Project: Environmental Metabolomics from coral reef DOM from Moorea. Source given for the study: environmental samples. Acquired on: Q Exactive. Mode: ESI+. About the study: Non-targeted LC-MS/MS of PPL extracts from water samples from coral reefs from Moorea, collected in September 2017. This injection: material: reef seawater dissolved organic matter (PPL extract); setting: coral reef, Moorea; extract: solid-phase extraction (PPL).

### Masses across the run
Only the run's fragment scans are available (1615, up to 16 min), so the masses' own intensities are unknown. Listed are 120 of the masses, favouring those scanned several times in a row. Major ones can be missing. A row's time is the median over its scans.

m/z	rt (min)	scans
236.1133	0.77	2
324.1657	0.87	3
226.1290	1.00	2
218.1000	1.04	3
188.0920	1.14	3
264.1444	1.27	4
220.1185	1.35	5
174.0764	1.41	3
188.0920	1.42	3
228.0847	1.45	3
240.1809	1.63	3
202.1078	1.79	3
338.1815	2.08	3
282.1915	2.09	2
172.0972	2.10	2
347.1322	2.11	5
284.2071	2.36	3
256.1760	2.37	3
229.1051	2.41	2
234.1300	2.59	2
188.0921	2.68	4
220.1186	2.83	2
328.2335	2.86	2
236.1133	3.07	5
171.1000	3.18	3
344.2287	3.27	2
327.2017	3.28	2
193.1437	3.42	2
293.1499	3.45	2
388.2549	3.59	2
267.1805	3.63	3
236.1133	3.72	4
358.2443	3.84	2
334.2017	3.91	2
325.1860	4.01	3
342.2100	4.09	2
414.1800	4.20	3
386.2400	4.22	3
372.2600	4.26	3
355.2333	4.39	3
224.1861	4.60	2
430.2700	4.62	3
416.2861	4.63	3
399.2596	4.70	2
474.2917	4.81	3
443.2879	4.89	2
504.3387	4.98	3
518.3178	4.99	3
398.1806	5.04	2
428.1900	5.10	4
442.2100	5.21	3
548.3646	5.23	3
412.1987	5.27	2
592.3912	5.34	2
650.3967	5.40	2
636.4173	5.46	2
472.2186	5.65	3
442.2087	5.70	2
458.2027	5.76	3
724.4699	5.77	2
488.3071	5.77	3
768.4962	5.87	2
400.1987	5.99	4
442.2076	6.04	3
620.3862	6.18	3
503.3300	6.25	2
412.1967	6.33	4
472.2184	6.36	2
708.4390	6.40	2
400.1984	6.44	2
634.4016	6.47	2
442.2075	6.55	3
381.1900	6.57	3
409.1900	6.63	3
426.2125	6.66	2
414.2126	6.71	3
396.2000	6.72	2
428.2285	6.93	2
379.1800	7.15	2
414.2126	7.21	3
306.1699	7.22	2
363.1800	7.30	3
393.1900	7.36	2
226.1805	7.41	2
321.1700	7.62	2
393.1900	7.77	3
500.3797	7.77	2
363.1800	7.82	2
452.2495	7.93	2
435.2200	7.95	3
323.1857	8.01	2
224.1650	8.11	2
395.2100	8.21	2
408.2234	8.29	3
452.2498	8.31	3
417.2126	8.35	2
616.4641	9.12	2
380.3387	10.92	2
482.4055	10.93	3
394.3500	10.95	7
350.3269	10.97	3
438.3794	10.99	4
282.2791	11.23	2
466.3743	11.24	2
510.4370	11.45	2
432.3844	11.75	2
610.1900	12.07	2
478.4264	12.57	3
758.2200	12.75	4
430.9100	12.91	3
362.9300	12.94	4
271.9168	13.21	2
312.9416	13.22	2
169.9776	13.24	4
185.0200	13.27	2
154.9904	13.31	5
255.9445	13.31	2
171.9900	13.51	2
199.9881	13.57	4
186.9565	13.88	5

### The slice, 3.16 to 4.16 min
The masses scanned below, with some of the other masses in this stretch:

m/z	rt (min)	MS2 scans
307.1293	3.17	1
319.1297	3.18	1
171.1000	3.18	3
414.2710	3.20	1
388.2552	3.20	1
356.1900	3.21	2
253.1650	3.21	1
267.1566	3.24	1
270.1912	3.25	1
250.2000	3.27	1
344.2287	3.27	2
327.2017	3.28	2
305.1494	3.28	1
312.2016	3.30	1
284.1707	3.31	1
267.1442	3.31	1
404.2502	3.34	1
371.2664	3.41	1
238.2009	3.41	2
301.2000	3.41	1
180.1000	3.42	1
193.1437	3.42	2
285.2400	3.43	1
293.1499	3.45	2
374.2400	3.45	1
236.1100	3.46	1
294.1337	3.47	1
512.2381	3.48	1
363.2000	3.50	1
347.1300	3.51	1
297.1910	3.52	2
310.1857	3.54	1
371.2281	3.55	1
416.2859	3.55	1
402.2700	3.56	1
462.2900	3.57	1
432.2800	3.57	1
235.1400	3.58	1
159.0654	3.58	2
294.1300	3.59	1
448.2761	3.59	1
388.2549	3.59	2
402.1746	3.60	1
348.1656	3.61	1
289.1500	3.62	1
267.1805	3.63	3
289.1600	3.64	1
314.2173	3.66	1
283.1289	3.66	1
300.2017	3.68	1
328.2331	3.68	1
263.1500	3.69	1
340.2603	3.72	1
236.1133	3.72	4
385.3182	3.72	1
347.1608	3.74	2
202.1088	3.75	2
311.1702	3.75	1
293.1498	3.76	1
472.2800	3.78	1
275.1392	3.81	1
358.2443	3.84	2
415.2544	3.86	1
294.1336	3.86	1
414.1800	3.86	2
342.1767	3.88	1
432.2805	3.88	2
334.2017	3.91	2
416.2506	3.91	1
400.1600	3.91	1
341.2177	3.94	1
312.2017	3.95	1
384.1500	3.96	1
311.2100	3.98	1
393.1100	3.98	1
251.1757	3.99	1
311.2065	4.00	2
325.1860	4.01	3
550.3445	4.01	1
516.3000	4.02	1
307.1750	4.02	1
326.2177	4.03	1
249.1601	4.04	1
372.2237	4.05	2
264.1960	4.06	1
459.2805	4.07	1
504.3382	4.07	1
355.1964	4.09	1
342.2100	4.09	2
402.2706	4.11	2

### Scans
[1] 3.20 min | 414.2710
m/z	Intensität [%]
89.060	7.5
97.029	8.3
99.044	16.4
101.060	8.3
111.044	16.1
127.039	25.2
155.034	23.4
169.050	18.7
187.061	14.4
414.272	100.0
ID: Small ions: 169.050 C8H9O4+, 155.034 C7H7O4+, 127.039 C6H7O3+, 111.044 C6H7O2+, 101.060 C5H9O2+, 99.044 C5H7O2+, 97.029 C5H5O2+, 89.060 C4H9O2+. Possible markers: 89.060 (polyethylene glycol unit). Formula: undetermined. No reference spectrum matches.

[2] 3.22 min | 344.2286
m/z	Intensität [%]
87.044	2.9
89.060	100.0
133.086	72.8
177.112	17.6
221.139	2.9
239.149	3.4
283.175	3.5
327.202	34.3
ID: Best structure, with high confidence: heptaethylene glycol, OCCOCCOCCOCCOCCOCCOCCO (C14H30O8, [M+NH4]+). Likely class: Organooxygen compounds.
Possible structures for C14H30O8 [M+NH4]+ (probability): heptaethylene glycol, OCCOCCOCCOCCOCCOCCOCCO 96%; other 4%
Fragment ions: 327.202 = C14H31O8+ loss of NH3; 177.112 = C8H17O4+ from *CCOCCOCCOCCO; 133.086 = C6H13O3+ from *CCOCCOCCO; 89.060 = C4H9O2+ from *CCOCCO

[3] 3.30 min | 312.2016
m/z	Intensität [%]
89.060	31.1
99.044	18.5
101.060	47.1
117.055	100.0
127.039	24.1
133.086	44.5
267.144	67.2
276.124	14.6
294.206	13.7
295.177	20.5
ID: Likely formula C13H26O7 ([M+NH4]+, ion C13H30NO7+).
Fragment ions: 267.144 = C11H23O7+ loss of C2H7N; 133.086 = C6H13O3+; 127.039 = C6H7O3+; 117.055 = C5H9O3+; 101.060 = C5H9O2+; 99.044 = C5H7O2+; 89.060 = C4H9O2+

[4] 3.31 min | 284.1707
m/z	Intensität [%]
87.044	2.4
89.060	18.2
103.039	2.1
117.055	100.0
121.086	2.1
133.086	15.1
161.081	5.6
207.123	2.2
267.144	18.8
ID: Tentatively COC(=O)COCCOCCOCCOCCO (C11H22O7, [M+NH4]+). Likely class: Carboxylic acids and derivatives.
Possible structures for C11H22O7 [M+NH4]+ (probability): COC(=O)COCCOCCOCCOCCO 69%; other 31%
Fragment ions: 267.144 = C11H23O7+ loss of NH3; 133.086 = C6H13O3+; 117.055 = C5H9O3+; 89.060 = C4H9O2+

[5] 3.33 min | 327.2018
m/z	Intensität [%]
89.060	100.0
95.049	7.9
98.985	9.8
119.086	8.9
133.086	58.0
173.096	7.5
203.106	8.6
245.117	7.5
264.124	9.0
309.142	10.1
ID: Elutes with scan 2, and together they fit one molecule, C14H30O8, as [M+NH4]+ there and [M+H]+ here. [M+H]+ of C14H30O8, probably heptaethylene glycol, OCCOCCOCCOCCOCCOCCOCCO. Likely class: Organooxygen compounds.
Possible structures for C14H30O8 [M+H]+ (probability): heptaethylene glycol, OCCOCCOCCOCCOCCOCCOCCO 75%; other 25%
Fragment ions: 173.096 = C12H13O+; 133.086 = C6H13O3+ from *CCOCCOCCO; 119.086 = C9H11+; 95.049 = C6H7O+; 89.060 = C4H9O2+ from *CCOCCO

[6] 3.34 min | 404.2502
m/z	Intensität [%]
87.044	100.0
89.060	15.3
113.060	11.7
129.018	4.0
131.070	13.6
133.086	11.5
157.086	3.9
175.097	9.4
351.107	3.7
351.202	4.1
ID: Tentative composition C16H38NO10+. This ion alone may not settle the call.
Fragment ions: 351.202 = C16H31O8+ loss of 2 H2O + NH3; 175.097 = C8H15O4+; 133.086 = C6H13O3+; 131.070 = C6H11O3+; 113.060 = C6H9O2+; 89.060 = C4H9O2+; 87.044 = C4H7O2+

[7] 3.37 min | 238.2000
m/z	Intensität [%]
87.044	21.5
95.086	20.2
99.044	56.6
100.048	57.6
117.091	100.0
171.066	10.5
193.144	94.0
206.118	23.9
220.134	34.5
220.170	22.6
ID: Formula: undetermined. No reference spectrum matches.

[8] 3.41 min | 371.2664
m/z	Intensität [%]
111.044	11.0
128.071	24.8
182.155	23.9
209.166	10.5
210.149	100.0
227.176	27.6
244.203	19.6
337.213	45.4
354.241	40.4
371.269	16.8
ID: Likely formula C18H34N4O4 ([M+H]+, ion C18H35N4O4+).
Possible structures for C18H34N4O4 [M+H]+ (probability): N'-[6-[(6-amino-6-oxohexanoyl)amino]hexyl]hexanediamide, NC(=O)CCCCC(=O)NCCCCCCNC(=O)CCCCC(N)=O 44%; other 56%
Fragment ions: 371.269 = precursor; 244.203 = C12H26N3O2+; 227.176 = C12H23N2O2+; 210.149 = C12H20NO2+; 209.166 = C12H21N2O+; 182.155 = C11H20NO+; 128.071 = C6H10NO2+; 111.044 = C6H7O2+

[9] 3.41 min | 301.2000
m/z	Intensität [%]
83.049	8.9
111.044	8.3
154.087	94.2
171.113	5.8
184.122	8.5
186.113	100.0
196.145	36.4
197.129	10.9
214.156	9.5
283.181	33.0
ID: Small ions: 111.044 C6H7O2+, 83.049 C5H7O+. Formula: undetermined. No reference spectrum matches.

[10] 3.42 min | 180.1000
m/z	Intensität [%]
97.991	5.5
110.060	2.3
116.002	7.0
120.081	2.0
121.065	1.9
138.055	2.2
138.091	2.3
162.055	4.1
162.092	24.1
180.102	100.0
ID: Small ions: 138.091 C8H12NO+, 138.055 C7H8NO2+, 121.065 C8H9O+, 110.060 C6H8NO+. Formula: undetermined. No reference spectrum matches.

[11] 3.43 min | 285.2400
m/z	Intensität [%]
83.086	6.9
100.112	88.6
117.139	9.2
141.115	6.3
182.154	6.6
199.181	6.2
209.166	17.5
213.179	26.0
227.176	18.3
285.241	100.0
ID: Small ions: 83.086 C6H11+. Formula: undetermined. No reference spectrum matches.

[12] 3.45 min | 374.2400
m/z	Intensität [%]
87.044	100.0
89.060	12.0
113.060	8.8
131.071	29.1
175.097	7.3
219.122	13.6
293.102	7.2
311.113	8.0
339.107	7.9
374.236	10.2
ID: Small ions: 131.071 C6H11O3+, 113.060 C6H9O2+, 89.060 C4H9O2+, 87.044 C4H7O2+. Formula: undetermined. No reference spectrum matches.

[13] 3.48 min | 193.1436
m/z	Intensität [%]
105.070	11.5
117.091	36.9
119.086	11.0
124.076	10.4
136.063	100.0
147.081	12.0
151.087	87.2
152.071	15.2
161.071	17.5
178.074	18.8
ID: Composition C9H21O4+; not identified further. This scan alone may not settle the call. Some main peaks are unassigned, so the spectrum may be mixed.

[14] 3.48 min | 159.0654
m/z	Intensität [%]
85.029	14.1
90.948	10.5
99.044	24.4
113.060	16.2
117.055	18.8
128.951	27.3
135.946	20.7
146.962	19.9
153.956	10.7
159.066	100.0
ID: Likely formula C7H10O4 ([M+H]+, ion C7H11O4+).

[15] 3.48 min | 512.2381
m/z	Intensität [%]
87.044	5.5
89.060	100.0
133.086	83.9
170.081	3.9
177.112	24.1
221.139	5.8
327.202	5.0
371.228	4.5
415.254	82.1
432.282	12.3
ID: [M+NH4]+ of C18H38O13S, probably O=S(=O)(O)OCCOCCOCCOCCOCCOCCOCCOCCOCCO. Likely class: Organic sulfuric acids and derivatives.
Possible structures for C18H38O13S [M+NH4]+ (probability): O=S(=O)(O)OCCOCCOCCOCCOCCOCCOCCOCCOCCO 72%; other 28%
Fragment ions: 415.254 = C18H39O10+ from *OCCOCCOCCOCCOCCOCCOCCOCCOCCO; 371.228 = C16H35O9+ from *OCCOCCOCCOCCOCCOCCOCCOCCO; 327.202 = C14H31O8+ from *OCCOCCOCCOCCOCCOCCOCCO; 221.139 = C10H21O5+ from *CCOCCOCCOCCOCCO; 177.112 = C8H17O4+ from *CCOCCOCCOCCO; 133.086 = C6H13O3+ from *CCOCCOCCO; 89.060 = C4H9O2+ from *CCOCCO; 87.044 = C4H7O2+

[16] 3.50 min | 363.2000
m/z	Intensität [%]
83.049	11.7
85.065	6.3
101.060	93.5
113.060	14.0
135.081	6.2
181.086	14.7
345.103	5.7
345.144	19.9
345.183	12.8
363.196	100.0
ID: Small ions: 113.060 C6H9O2+, 101.060 C5H9O2+, 85.065 C5H9O+, 83.049 C5H7O+. Formula: undetermined. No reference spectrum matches.

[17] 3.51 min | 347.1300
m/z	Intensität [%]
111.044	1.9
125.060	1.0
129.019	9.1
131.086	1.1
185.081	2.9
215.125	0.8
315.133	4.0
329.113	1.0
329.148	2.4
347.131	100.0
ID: Small ions: 131.086 C10H11+, 129.019 C5H5O4+, 125.060 C7H9O2+, 111.044 C6H7O2+. Formula: undetermined. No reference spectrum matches.

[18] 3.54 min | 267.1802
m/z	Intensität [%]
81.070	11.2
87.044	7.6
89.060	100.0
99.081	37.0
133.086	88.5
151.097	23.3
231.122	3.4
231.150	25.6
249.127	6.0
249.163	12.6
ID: Ranked ion formulas (unconfirmed): C12H27O6+, score 0.62. Top candidate: [M+H]+ of C12H26O6. If C12H27O6+: fragments: 151.097 C6H15O4+, 133.086 C6H13O3+, 99.081 C6H11O+, 89.060 C4H9O2+, 87.044 C4H7O2+, 81.070 C6H9+. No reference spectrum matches. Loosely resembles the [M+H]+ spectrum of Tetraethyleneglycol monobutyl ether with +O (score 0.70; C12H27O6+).

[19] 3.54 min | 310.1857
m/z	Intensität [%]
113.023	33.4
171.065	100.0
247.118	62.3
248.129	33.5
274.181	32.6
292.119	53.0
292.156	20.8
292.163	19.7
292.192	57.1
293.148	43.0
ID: Formula: undetermined. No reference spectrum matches.

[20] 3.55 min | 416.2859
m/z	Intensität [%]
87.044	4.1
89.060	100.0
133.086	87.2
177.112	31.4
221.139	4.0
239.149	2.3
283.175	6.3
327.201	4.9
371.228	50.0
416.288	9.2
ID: Likely formula C18H38O9 ([M+NH4]+, ion C18H42NO9+). Likely class: Organooxygen compounds.
Possible structures for C18H38O9 [M+NH4]+ (probability): 3,6,9,12,15,18,21,24-octaoxahexacosan-1-ol, CCOCCOCCOCCOCCOCCOCCOCCOCCO 41%; other 59%
Fragment ions: 416.288 = precursor; 371.228 = C16H35O9+ loss of C2H7N; 327.201 = C14H31O8+ loss of C4H11NO; 283.175 = C12H27O7+; 221.139 = C10H21O5+; 177.112 = C8H17O4+; 133.086 = C6H13O3+; 89.060 = C4H9O2+; 87.044 = C4H7O2+

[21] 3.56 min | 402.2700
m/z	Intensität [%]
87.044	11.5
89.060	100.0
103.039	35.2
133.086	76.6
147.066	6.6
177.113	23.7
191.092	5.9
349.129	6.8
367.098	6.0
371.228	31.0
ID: Tentatively COCCOCCOCCOCCOCCOCCOCCOCCO (C17H36O9, [M+NH4]+).
Possible structures for C17H36O9 [M+NH4]+ (probability): COCCOCCOCCOCCOCCOCCOCCOCCO 55%; other 45%
Fragment ions: 371.228 = C16H35O9+ loss of CH5N; 191.092 = C8H15O5+; 177.113 = C8H17O4+; 147.066 = C6H11O4+; 133.086 = C6H13O3+; 103.039 = C4H7O3+; 89.060 = C4H9O2+; 87.044 = C4H7O2+

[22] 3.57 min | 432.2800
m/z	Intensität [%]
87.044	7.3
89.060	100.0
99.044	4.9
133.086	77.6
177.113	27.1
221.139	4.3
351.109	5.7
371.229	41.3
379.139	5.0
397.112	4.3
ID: [M+NH4]+ of C18H38O10, probably Nonaethylene glycol, OCCOCCOCCOCCOCCOCCOCCOCCOCCO. Likely class: Organooxygen compounds.
Possible structures for C18H38O10 [M+NH4]+ (probability): Nonaethylene glycol, OCCOCCOCCOCCOCCOCCOCCOCCOCCO 83%; other 17%
Fragment ions: 371.229 = C16H35O9+ from *OCCOCCOCCOCCOCCOCCOCCOCCO; 221.139 = C10H21O5+ from *CCOCCOCCOCCOCCO; 177.113 = C8H17O4+ from *CCOCCOCCOCCO; 133.086 = C6H13O3+ from *CCOCCOCCO; 99.044 = C5H7O2+; 89.060 = C4H9O2+ from *CCOCCO; 87.044 = C4H7O2+

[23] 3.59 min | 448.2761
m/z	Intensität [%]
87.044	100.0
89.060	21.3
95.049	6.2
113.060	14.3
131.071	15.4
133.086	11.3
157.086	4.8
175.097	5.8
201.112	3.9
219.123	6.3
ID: Tentative composition C18H42NO11+.
Fragment ions: 219.123 = C10H19O5+; 175.097 = C8H15O4+; 157.086 = C8H13O3+; 133.086 = C6H13O3+; 131.071 = C6H11O3+; 113.060 = C6H9O2+; 95.049 = C6H7O+; 89.060 = C4H9O2+; 87.044 = C4H7O2+

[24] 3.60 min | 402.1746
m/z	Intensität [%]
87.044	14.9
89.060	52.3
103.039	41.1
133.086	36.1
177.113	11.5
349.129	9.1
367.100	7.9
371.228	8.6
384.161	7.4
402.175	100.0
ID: Tentative composition C18H28NO9+.
Fragment ions: 402.175 = precursor; 349.129 = C18H21O7+ loss of 2 H2O + NH3; 177.113 = C8H17O4+; 133.086 = C6H13O3+; 103.039 = C4H7O3+; 89.060 = C4H9O2+; 87.044 = C4H7O2+

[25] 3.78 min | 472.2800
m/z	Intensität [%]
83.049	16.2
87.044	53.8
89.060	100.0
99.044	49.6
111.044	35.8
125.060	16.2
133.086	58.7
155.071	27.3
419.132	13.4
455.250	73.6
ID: Small ions: 155.071 C8H11O3+, 133.086 C6H13O3+, 125.060 C7H9O2+, 111.044 C6H7O2+, 99.044 C5H7O2+, 89.060 C4H9O2+, 87.044 C4H7O2+, 83.049 C5H7O+. Possible markers: 133.086 (polyethylene glycol unit), 89.060 (polyethylene glycol unit). Formula: undetermined. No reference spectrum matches.

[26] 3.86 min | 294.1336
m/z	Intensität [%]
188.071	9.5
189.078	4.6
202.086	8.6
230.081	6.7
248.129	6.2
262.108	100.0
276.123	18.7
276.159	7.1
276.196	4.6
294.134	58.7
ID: Likely formula C15H19NO5 ([M+H]+, ion C15H20NO5+).
Fragment ions: 294.134 = precursor; 276.123 = C15H18NO4+ loss of H2O; 262.108 = C14H16NO4+ loss of CH4O; 248.129 = C14H18NO3+ loss of CH2O2; 230.081 = C13H12NO3+; 202.086 = C12H12NO2+ loss of C3H8O3; 188.071 = C11H10NO2+

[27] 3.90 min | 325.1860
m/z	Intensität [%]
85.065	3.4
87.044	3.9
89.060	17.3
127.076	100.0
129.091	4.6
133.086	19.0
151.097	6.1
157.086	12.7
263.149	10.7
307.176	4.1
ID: Likely formula C14H28O8 ([M+H]+, ion C14H29O8+).
Fragment ions: 307.176 = C14H27O7+ loss of H2O; 263.149 = C12H23O6+ loss of C2H6O2; 157.086 = C8H13O3+; 151.097 = C6H15O4+; 133.086 = C6H13O3+; 129.091 = C7H13O2+; 127.076 = C7H11O2+; 89.060 = C4H9O2+

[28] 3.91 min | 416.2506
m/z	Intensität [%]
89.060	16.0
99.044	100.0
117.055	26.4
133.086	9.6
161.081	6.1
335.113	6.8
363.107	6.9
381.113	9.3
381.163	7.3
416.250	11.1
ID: Likely formula C17H34O10 ([M+NH4]+, ion C17H38NO10+).
Fragment ions: 416.250 = precursor; 161.081 = C7H13O4+; 133.086 = C6H13O3+; 117.055 = C5H9O3+; 99.044 = C5H7O2+; 89.060 = C4H9O2+

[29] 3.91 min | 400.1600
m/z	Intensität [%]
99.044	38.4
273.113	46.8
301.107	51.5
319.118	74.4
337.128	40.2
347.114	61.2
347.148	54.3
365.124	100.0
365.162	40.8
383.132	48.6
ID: Likely formula C18H22O9 ([M+NH4]+, ion C18H26NO9+).
Fragment ions: 365.124 = C18H21O8+ loss of H2O + NH3; 347.114 = C18H19O7+ loss of 2 H2O + NH3; 337.128 = C17H21O7+ loss of CH5NO2; 319.118 = C17H19O6+; 301.107 = C17H17O5+; 273.113 = C16H17O4+; 99.044 = C5H7O2+

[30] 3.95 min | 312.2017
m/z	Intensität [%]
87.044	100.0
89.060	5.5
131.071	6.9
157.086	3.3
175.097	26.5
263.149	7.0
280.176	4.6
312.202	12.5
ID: Likely formula C13H26O7 ([M+NH4]+, ion C13H30NO7+). Likely class: Organooxygen compounds.
Possible structures for C13H26O7 [M+NH4]+ (probability): COCCOCCOCCOCCOCCOC(C)=O 18%; 2-methoxy-1,4,7,10,13,16-hexaoxacyclooctadecane, COC1COCCOCCOCCOCCOCCO1 7%; COCCOCCOCCOCCOCCOCC=O 3%; other 72%
Fragment ions: 312.202 = precursor; 280.176 = C12H26NO6+ loss of CH4O; 263.149 = C12H23O6+; 131.071 = C6H11O3+; 89.060 = C4H9O2+; 87.044 = C4H7O2+

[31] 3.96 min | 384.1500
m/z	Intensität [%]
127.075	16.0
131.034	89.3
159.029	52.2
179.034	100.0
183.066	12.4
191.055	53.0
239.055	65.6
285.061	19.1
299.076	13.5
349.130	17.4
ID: Likely formula C14H22O11 ([M+NH4]+, ion C14H26NO11+).
Fragment ions: 299.076 = C13H15O8+; 285.061 = C12H13O8+; 239.055 = C11H11O6+; 191.055 = C7H11O6+; 183.066 = C9H11O4+; 179.034 = C9H7O4+; 159.029 = C6H7O5+; 131.034 = C5H7O4+; 127.075 = C7H11O2+

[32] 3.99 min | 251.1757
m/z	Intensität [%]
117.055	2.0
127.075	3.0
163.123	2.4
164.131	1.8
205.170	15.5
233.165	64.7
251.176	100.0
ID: Likely formula C14H22N2O2 ([M+H]+, ion C14H23N2O2+).
Fragment ions: 251.176 = precursor; 233.165 = C14H21N2O+ loss of H2O; 205.170 = C13H21N2+ loss of CH2O2; 127.075 = C7H11O2+

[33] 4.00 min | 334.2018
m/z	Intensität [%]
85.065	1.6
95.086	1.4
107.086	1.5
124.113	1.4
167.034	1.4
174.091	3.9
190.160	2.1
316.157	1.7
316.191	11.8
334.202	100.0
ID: Likely formula C19H27NO4 ([M+H]+, ion C19H28NO4+).
Fragment ions: 334.202 = precursor; 316.191 = C19H26NO3+ loss of H2O; 190.160 = C13H20N+; 174.091 = C11H12NO+; 167.034 = C8H7O4+; 124.113 = C8H14N+; 107.086 = C8H11+; 95.086 = C7H11+; 85.065 = C5H9O+

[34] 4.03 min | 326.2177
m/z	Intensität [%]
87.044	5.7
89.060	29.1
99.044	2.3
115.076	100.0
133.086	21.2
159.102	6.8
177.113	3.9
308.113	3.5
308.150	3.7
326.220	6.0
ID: Likely formula C14H28O7 ([M+NH4]+, ion C14H32NO7+).
Possible structures for C14H28O7 [M+NH4]+ (probability): CC(=O)CCOCCOCCOCCOCCOCCO 41%; C=COCCOCCOCCOCCOCCOCCO 26%; CCCC(=O)OCCOCCOCCOCCOCCO 3%; other 30%
Fragment ions: 326.220 = precursor; 159.102 = C8H15O3+; 133.086 = C6H13O3+; 115.076 = C6H11O2+; 89.060 = C4H9O2+; 87.044 = C4H7O2+

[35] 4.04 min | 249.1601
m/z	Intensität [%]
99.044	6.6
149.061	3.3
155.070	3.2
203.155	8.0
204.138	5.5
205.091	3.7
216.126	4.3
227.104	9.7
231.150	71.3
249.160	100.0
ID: Composition C14H21N2O2+; not identified further.
Fragment ions: 249.160 = precursor; 231.150 = C14H19N2O+ loss of H2O; 204.138 = C13H18NO+ loss of CH3NO; 203.155 = C13H19N2+ loss of CH2O2; 149.061 = C9H9O2+; 99.044 = C5H7O2+

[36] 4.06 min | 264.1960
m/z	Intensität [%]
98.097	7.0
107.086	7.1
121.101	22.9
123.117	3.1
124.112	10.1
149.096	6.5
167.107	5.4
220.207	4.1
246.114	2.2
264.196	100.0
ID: Composition C16H26NO2+; not identified further.
Fragment ions: 264.196 = precursor; 220.207 = C15H26N+ loss of CO2; 167.107 = C10H15O2+ loss of C6H11N; 149.096 = C10H13O+; 124.112 = C8H14N+; 123.117 = C9H15+; 121.101 = C9H13+; 107.086 = C8H11+; 98.097 = C6H12N+

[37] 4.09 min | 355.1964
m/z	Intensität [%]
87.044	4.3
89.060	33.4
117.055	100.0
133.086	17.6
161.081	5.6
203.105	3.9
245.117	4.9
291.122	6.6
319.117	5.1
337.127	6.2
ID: [M+H]+ of C15H30O9; a weak lead is COC(=O)COCCOCCOCCOCCOCCOCCO or something close to it. Likely class: Carboxylic acids and derivatives.
Possible structures for C15H30O9 [M+H]+ (probability): COC(=O)COCCOCCOCCOCCOCCOCCO 27%; other 73%
Fragment ions: 161.081 = C7H13O4+; 133.086 = C6H13O3+; 117.055 = C5H9O3+; 89.060 = C4H9O2+; 87.044 = C4H7O2+

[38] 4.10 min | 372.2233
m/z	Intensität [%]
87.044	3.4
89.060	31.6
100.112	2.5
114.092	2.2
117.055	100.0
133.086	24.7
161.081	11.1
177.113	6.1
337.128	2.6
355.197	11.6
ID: Comes out with scan 37, and together they fit one molecule, C15H30O9, as [M+H]+ there and [M+NH4]+ here. [M+NH4]+ of C15H30O9, probably COC(=O)COCCOCCOCCOCCOCCOCCO. Likely class: Carboxylic acids and derivatives.
Possible structures for C15H30O9 [M+NH4]+ (probability): COC(=O)COCCOCCOCCOCCOCCOCCO 73%; O=C(O)CCOCCOCCOCCOCCOCCOCCO 5%; other 22%
Fragment ions: 355.197 = C15H31O9+ loss of NH3; 177.113 = C8H17O4+ from *CCOCCOCCOCCO; 161.081 = C7H13O4+; 133.086 = C6H13O3+ from *CCOCCOCCO; 117.055 = C5H9O3+; 89.060 = C4H9O2+ from *CCOCCO

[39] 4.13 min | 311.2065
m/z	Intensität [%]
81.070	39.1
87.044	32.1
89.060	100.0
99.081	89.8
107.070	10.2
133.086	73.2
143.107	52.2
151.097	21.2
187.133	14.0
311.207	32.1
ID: Likely formula C14H30O7 ([M+H]+, ion C14H31O7+).
Fragment ions: 311.207 = precursor; 151.097 = C6H15O4+; 143.107 = C8H15O2+; 133.086 = C6H13O3+; 107.070 = C4H11O3+; 99.081 = C6H11O+; 89.060 = C4H9O2+; 87.044 = C4H7O2+; 81.070 = C6H9+

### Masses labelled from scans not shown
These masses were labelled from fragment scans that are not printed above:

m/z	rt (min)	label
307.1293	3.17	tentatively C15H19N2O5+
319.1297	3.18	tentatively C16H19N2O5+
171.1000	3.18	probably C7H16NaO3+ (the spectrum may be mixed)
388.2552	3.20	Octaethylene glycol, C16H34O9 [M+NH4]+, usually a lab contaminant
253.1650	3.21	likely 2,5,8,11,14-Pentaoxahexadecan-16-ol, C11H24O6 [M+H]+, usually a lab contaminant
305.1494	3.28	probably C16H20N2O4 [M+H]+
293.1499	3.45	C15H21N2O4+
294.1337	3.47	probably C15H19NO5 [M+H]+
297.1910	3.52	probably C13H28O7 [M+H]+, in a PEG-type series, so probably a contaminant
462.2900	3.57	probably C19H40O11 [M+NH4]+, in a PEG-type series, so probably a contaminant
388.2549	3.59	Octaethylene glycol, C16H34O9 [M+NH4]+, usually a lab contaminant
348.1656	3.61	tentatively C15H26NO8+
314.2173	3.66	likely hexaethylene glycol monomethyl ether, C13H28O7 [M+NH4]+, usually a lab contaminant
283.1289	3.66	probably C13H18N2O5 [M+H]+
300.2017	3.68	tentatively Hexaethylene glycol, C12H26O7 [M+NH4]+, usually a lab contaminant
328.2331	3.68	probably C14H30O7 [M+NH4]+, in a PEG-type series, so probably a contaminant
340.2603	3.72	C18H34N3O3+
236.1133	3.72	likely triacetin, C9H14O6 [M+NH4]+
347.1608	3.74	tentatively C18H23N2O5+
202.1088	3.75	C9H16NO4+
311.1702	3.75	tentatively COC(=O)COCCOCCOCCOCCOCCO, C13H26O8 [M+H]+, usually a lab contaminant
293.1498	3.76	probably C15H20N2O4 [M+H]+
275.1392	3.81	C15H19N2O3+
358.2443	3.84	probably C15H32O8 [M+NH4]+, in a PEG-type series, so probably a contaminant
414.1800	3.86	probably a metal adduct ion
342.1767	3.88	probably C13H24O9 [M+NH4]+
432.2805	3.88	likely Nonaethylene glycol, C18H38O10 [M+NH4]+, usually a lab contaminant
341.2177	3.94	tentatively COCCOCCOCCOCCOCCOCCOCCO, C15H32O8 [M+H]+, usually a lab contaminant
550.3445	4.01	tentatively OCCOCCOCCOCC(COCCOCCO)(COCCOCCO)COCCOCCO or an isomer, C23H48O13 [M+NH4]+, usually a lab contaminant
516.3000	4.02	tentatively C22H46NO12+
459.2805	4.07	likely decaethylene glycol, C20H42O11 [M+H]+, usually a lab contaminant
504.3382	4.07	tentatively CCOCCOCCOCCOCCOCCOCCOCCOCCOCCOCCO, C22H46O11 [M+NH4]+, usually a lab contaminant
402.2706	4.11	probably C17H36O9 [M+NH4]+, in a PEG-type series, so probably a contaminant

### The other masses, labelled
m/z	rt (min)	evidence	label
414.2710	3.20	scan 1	unknown
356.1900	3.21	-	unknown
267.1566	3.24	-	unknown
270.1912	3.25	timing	probably [M+NH4]+ of the molecule that gives 253.1650 (likely 2,5,8,11,14-Pentaoxahexadecan-16-ol), usually a lab contaminant
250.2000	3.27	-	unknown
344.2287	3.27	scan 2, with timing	probably [M+NH4]+ of the molecule that gives 327.2017 (likely heptaethylene glycol), usually a lab contaminant
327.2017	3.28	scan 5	likely heptaethylene glycol, C14H30O8 [M+H]+, usually a lab contaminant
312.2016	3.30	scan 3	probably C13H26O7 [M+NH4]+
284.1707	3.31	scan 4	tentatively COC(=O)COCCOCCOCCOCCO, C11H22O7 [M+NH4]+, usually a lab contaminant
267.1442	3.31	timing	probably [M+H]+ of the molecule that gives 284.1707 (tentatively COC(=O)COCCOCCOCCOCCO), usually a lab contaminant
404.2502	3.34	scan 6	tentatively C16H38NO10+
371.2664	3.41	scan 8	probably C18H34N4O4 [M+H]+
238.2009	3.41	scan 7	unknown
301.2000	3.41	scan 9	unknown
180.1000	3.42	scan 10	unknown
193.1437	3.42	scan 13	probably C9H21O4+ (the spectrum may be mixed)
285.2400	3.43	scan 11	unknown
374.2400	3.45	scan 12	unknown
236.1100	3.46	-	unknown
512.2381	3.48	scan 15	likely O=S(=O)(O)OCCOCCOCCOCCOCCOCCOCCOCCOCCO, C18H38O13S [M+NH4]+, usually a lab contaminant
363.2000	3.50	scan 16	unknown
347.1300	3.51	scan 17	unknown
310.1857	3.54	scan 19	unknown
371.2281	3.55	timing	probably [M+H]+ of the molecule that gives 388.2549 (Octaethylene glycol), usually a lab contaminant
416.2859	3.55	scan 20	probably C18H38O9 [M+NH4]+, in a PEG-type series, so probably a contaminant
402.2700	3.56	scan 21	tentatively COCCOCCOCCOCCOCCOCCOCCOCCO, C17H36O9 [M+NH4]+, usually a lab contaminant
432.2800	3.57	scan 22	likely Nonaethylene glycol, C18H38O10 [M+NH4]+, usually a lab contaminant
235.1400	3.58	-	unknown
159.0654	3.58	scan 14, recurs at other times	probably C7H10O4 [M+H]+ (perhaps background, or a peak's tail)
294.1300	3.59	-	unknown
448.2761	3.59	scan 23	tentatively C18H42NO11+
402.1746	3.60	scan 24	tentatively C18H28NO9+
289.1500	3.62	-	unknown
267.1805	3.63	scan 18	unknown
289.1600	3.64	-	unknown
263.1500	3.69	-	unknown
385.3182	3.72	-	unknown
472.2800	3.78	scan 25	unknown
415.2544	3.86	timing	probably [M+H]+ of the molecule that gives 432.2805 (likely Nonaethylene glycol), usually a lab contaminant
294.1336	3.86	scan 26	probably C15H19NO5 [M+H]+
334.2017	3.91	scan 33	probably C19H27NO4 [M+H]+
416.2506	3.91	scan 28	probably C17H34O10 [M+NH4]+, in a PEG-type series, so probably a contaminant
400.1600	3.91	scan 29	probably C18H22O9 [M+NH4]+
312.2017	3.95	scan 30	probably C13H26O7 [M+NH4]+
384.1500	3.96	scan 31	probably C14H22O11 [M+NH4]+
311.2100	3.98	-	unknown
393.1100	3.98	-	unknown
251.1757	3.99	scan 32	probably C14H22N2O2 [M+H]+
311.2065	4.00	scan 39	probably C14H30O7 [M+H]+
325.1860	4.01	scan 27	probably C14H28O8 [M+H]+
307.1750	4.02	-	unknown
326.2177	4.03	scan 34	probably C14H28O7 [M+NH4]+
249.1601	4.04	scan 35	C14H21N2O2+
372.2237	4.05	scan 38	likely COC(=O)COCCOCCOCCOCCOCCOCCO, C15H30O9 [M+NH4]+, usually a lab contaminant
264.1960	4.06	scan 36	C16H26NO2+
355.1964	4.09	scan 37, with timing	probably [M+H]+ of the molecule that gives 372.2237 (likely COC(=O)COCCOCCOCCOCCOCCOCCO), usually a lab contaminant
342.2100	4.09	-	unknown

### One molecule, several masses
- At 3.21 min, 2 masses probably come from one molecule, likely 2,5,8,11,14-Pentaoxahexadecan-16-ol (C11H24O6), usually a lab contaminant: 253.1650 [M+H]+ and 270.1912 [M+NH4]+.
- At 3.28 min, 2 masses probably come from one molecule, likely heptaethylene glycol (C14H30O8), usually a lab contaminant: 327.2017 [M+H]+ and 344.2287 [M+NH4]+.
- At 3.31 min, 2 masses probably come from one molecule, tentatively COC(=O)COCCOCCOCCOCCO (C11H22O7), usually a lab contaminant: 284.1707 [M+NH4]+ and 267.1442 [M+H]+.
- At 3.59 min, 2 masses probably come from one molecule, Octaethylene glycol (C16H34O9), usually a lab contaminant: 388.2549 [M+NH4]+ and 371.2281 [M+H]+.
- At 3.88 min, 2 masses probably come from one molecule, likely Nonaethylene glycol (C18H38O10), usually a lab contaminant: 432.2805 [M+NH4]+ and 415.2544 [M+H]+.
- At 4.05 min, 2 masses probably come from one molecule, likely COC(=O)COCCOCCOCCOCCOCCOCCO (C15H30O9), usually a lab contaminant: 372.2237 [M+NH4]+ and 355.1964 [M+H]+.